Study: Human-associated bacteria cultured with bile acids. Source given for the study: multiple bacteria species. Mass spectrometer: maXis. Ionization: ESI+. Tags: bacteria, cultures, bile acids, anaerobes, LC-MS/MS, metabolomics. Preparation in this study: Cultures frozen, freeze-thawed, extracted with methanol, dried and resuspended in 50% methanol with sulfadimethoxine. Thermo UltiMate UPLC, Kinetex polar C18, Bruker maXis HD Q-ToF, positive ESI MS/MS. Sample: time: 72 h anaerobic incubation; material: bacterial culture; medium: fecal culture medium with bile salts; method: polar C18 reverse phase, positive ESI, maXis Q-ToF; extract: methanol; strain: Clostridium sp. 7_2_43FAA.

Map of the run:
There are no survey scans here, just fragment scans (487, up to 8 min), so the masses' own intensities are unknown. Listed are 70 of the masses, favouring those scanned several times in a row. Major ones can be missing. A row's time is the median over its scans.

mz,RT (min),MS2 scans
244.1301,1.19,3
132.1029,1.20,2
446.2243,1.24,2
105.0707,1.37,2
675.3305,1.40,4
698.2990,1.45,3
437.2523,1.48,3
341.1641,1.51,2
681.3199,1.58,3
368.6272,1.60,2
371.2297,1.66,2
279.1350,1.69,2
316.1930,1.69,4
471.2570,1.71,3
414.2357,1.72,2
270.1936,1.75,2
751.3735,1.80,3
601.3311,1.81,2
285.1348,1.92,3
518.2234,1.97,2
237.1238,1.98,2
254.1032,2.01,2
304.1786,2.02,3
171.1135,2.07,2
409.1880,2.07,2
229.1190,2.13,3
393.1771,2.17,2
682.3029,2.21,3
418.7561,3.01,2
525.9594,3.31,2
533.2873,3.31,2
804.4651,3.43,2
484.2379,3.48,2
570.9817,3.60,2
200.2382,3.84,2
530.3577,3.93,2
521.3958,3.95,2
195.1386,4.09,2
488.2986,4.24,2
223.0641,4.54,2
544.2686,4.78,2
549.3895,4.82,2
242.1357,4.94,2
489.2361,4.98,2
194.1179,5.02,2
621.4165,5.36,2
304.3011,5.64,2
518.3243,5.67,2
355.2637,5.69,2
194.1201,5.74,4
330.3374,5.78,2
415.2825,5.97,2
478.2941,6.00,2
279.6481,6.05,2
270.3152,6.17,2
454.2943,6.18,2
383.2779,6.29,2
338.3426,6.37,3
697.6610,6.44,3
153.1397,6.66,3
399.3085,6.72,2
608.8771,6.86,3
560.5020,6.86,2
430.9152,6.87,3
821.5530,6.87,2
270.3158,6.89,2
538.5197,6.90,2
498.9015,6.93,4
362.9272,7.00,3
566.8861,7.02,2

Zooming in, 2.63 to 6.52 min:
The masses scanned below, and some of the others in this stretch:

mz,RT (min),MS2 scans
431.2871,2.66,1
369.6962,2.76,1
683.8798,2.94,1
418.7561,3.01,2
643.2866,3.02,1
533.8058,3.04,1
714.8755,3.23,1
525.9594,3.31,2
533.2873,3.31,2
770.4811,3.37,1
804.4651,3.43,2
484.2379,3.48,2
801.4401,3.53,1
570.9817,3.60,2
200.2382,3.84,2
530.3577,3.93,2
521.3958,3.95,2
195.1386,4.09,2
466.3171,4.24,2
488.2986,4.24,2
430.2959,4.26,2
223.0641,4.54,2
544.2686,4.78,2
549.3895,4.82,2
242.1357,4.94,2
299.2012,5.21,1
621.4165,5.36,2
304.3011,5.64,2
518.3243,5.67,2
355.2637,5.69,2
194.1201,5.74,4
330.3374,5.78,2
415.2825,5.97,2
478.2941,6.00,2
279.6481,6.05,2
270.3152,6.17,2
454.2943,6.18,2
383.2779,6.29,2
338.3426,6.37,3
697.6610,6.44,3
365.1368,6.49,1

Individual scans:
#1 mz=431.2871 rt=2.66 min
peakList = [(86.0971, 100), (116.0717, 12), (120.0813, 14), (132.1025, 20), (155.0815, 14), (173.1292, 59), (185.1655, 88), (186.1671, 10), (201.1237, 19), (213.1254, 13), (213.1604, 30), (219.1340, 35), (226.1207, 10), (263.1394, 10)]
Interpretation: Likely formula C20H38N4O6 ([M+H]+, ion C20H39N4O6+). Likely class: Polypeptides.
Peak formulas, by exact mass: 86.0971 = C5H12N+; 116.0717 = C5H10NO2+; 120.0813 = C8H10N+; 132.1025 = C6H14NO2+; 155.0815 = C7H11N2O2+; 173.1292 = C8H17N2O2+; 185.1655 = C10H21N2O+; 201.1237 = C9H17N2O3+; 213.1254 = C10H17N2O3+; 213.1604 = C11H21N2O2+; 219.1340 = C9H19N2O4+

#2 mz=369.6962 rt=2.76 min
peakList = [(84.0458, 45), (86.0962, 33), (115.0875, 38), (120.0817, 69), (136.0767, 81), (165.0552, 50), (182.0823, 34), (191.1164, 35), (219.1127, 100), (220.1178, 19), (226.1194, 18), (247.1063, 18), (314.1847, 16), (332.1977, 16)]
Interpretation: By mass alone: 136.0767 C8H10NO+, 120.0817 C8H10N+, 115.0875 C5H11N2O+, 86.0962 C5H12N+.

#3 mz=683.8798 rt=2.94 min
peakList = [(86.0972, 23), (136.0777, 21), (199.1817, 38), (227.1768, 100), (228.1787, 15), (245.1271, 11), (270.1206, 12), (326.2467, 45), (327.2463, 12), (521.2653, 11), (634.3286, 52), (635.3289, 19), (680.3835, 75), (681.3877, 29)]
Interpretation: By mass alone: 86.0972 C5H12N+.

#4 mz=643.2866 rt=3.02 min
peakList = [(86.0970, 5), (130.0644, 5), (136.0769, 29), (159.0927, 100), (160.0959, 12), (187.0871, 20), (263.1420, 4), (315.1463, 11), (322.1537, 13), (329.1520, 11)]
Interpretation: Likely formula C34H38N6O7 ([M+H]+, ion C34H39N6O7+).
Peak formulas, by exact mass: 86.0970 = C5H12N+; 136.0769 = C8H10NO+; 159.0927 = C10H11N2+; 187.0871 = C11H11N2O+
Candidates for C34H38N6O7 [M+H]+, with the chance of each: NC(=O)CCC(N)C(=O)NC(Cc1c[nH]c2ccccc12)C(=O)NC(Cc1ccc(O)cc1)C(=O)NC(Cc1ccccc1)C(=O)O (in silico): 0.06; NC(=O)CCC(NC(=O)C(Cc1c[nH]c2ccccc12)NC(=O)C(N)Cc1ccc(O)cc1)C(=O)NC(Cc1ccccc1)C(=O)O (in silico): 0.05; not listed: 0.89

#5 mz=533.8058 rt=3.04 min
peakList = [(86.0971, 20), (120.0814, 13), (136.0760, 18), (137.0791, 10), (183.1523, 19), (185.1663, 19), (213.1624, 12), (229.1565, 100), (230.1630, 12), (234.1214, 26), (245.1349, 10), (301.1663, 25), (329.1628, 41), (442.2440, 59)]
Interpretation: By mass alone: 120.0814 C8H10N+, 86.0971 C5H12N+.

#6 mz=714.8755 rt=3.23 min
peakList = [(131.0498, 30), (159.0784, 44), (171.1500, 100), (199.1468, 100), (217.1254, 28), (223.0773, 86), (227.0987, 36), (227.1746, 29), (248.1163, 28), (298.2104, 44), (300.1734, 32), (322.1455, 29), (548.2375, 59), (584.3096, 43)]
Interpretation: By mass alone: 171.1500 C9H19N2O+.

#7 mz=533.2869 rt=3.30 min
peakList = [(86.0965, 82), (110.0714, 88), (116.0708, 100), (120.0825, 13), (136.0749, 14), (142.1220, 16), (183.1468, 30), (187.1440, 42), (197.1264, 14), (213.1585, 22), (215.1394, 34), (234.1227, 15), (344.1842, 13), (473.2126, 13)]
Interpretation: By mass alone: 116.0708 C5H10NO2+, 110.0714 C5H8N3+, 86.0965 C5H12N+.

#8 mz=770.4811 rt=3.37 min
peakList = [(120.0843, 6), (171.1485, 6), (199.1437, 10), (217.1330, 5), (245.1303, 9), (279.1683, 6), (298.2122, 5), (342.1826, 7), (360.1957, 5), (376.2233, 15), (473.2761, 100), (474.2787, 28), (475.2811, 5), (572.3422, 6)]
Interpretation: Likely formula C40H63N7O8 ([M+H]+, ion C40H64N7O8+). Likely class: Polypeptides.
Peak formulas, by exact mass: 245.1303 = C14H17N2O2+; 279.1683 = C10H23N4O5+; 342.1826 = C19H24N3O3+; 572.3422 = C25H46N7O8+
Candidates for C40H63N7O8 [M+H]+, with the chance of each: CC(C)CC(NC(=O)C(Cc1ccccc1)NC(=O)C1CCCN1C(=O)C1CCCN1C(=O)C(NC(=O)C(NC(=O)C(N)C(C)C)C(C)C)C(C)C)C(=O)O (in silico): 0.15; not listed: 0.85

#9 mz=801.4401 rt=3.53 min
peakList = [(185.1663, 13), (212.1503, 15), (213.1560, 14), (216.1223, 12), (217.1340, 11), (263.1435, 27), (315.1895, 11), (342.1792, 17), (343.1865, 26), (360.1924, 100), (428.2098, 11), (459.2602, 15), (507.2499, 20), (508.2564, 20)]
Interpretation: No annotation.

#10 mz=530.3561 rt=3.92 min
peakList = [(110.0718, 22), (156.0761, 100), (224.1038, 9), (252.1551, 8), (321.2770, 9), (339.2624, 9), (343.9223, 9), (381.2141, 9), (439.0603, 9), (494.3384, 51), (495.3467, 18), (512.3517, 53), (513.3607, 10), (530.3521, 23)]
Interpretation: Likely formula C30H47N3O5 ([M+H]+, ion C30H48N3O5+). A better scan would help confirm this.
Peak formulas, by exact mass: 110.0718 = C5H8N3+; 224.1038 = C10H14N3O3+; 252.1551 = C9H22N3O5+; 321.2770 = C16H37N2O4+; 494.3384 = C30H44N3O3+ loss of 2 H2O; 495.3467 = C30H45N3O3+•; 512.3517 = C30H46N3O4+ loss of H2O; 513.3607 = C30H47N3O4+•
Candidates for C30H47N3O5 [M+H]+, with the chance of each: His-CDCA, CC(CCC(=O)NC(Cc1cnc[nH]1)C(=O)O)C1CCC2C3C(O)CC4CC(O)CCC4(C)C3CCC12C: 0.13; His-DCA, CC(CCC(=O)NC(Cc1cnc[nH]1)C(=O)O)C1CCC2C3CCC4CC(O)CCC4(C)C3CC(O)C12C: 0.04; not listed: 0.83

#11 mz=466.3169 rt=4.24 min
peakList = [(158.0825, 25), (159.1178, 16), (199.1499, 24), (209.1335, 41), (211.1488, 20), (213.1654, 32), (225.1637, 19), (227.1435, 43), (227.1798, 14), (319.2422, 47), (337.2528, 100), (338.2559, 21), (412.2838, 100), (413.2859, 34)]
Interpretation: Putatively glycocholic acid (C26H43NO6, [M+H]+): CC(CCC(=O)NCC(=O)O)C1CCC2C3C(O)CC4CC(O)CCC4(C)C3CC(O)C12C. (Steroids and steroid derivatives).
Peak formulas, by exact mass: 158.0825 = C7H12NO3+ (*C(C)CCC(=O)NCC(=O)O); 159.1178 = C12H15+; 199.1499 = C15H19+; 209.1335 = C16H17+; 211.1488 = C16H19+; 213.1654 = C16H21+; 225.1637 = C17H21+; 227.1435 = C16H19O+; 227.1798 = C17H23+; 319.2422 = C24H31+; 337.2528 = C24H33O+; 412.2838 = C23H40O6+•

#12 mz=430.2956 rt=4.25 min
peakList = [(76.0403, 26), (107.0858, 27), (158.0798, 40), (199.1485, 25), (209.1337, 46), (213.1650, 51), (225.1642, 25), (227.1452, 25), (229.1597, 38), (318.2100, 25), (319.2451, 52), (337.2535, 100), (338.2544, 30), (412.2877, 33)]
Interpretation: Appears at about the same time as scan 11, and the two masses fit one molecule, C26H43NO6, as [M+H]+ there and [M+H-2H2O]+ here. The ion is then C26H40NO4+.
Peak formulas, by exact mass: 76.0403 = C2H6NO2+; 107.0858 = C8H11+; 199.1485 = C15H19+; 209.1337 = C16H17+; 213.1650 = C16H21+; 225.1642 = C17H21+; 227.1452 = C16H19O+; 229.1597 = C16H21O+; 319.2451 = C24H31+; 337.2535 = C24H33O+ loss of C2H7NO3; 412.2877 = C26H38NO3+ loss of H2O

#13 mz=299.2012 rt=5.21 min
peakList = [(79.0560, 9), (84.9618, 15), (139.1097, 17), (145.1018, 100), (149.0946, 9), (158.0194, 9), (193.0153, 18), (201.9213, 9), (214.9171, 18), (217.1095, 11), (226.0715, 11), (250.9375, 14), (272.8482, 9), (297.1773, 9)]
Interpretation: Best ion formula, uncertain: C20H27O2+.

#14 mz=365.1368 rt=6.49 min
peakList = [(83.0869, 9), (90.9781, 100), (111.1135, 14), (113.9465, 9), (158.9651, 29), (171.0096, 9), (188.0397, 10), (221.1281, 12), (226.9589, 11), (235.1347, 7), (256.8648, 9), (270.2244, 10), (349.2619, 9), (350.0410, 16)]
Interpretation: Best ion formula, uncertain: C22H21O5+. May be an in-source fragment. Some main peaks are unassigned, so the spectrum may be mixed.

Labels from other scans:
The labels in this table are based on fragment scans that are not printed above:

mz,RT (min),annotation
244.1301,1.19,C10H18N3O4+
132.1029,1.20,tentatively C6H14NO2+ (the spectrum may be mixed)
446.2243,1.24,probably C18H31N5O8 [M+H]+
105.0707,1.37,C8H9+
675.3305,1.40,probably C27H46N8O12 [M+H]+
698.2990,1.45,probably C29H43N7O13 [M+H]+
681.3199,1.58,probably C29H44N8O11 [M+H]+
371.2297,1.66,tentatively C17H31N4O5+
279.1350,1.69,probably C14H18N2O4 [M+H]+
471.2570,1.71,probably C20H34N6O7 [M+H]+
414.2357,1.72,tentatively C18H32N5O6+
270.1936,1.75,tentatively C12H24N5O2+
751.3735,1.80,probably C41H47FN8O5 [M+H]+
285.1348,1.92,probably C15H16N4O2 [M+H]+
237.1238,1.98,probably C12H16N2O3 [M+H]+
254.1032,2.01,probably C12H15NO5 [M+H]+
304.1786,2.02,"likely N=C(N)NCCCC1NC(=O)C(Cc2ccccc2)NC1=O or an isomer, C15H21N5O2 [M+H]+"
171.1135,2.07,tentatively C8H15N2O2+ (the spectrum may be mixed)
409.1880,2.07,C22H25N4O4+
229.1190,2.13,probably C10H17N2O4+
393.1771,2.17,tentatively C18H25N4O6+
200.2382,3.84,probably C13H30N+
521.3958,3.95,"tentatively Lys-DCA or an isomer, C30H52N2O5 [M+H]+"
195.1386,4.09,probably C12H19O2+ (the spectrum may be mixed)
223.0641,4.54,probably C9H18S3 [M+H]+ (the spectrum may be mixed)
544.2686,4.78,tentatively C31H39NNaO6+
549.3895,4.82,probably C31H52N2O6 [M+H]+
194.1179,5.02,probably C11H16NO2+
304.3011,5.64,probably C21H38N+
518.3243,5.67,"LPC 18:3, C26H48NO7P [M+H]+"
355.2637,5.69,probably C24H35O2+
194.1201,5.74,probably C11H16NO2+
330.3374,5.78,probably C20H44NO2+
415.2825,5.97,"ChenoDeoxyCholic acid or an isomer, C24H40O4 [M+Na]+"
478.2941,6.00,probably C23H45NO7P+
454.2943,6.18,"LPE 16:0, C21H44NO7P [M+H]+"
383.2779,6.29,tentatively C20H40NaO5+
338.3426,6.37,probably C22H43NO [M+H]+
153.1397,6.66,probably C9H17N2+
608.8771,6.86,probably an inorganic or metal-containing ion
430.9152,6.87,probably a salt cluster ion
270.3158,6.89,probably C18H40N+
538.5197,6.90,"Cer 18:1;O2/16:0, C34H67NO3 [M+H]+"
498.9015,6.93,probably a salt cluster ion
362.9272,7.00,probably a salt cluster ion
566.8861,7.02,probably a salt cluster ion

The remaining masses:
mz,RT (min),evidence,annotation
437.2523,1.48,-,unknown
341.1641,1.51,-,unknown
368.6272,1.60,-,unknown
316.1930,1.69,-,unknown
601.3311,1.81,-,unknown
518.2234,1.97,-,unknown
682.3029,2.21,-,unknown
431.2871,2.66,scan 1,probably C20H38N4O6 [M+H]+
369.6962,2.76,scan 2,unknown
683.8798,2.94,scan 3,unknown
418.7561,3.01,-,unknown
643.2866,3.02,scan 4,probably C34H38N6O7 [M+H]+
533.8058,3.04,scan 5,unknown
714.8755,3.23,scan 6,unknown
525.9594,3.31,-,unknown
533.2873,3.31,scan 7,unknown
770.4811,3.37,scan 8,probably C40H63N7O8 [M+H]+
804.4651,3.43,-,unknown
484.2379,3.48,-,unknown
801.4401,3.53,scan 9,unknown
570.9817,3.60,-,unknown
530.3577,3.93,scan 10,probably C30H47N3O5 [M+H]+
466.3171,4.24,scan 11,"putatively glycocholic acid, C26H43NO6 [M+H]+"
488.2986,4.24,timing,probably [M+Na]+ of the molecule that gives 466.3171 (putatively glycocholic acid)
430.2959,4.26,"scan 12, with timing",probably [M+H-2H2O]+ of the molecule that gives 466.3171 (putatively glycocholic acid)
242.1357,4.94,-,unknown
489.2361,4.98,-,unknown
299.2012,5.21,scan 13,tentatively C20H27O2+
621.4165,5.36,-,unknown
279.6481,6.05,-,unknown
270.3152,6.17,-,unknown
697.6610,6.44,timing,probably [2M+Na]+ of the molecule that gives 338.3426 (C22H43NO)
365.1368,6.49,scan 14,tentatively C22H21O5+ (the spectrum may be mixed)
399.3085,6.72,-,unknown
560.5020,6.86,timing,probably [M+Na]+ of the molecule that gives 538.5197 (Cer 18:1;O2/16:0)
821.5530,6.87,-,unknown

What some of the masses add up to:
- At 4.24 min, 3 masses probably come from one molecule, putatively glycocholic acid (C26H43NO6): 466.3171 [M+H]+, 488.2986 [M+Na]+ and 430.2959 [M+H-2H2O]+.
- At 6.37 min, 2 masses probably come from one molecule, C22H43NO: 338.3426 [M+H]+ and 697.6610 [2M+Na]+.
- At 6.90 min, 2 masses probably come from one molecule, Cer 18:1;O2/16:0 (C34H67NO3): 538.5197 [M+H]+ and 560.5020 [M+Na]+.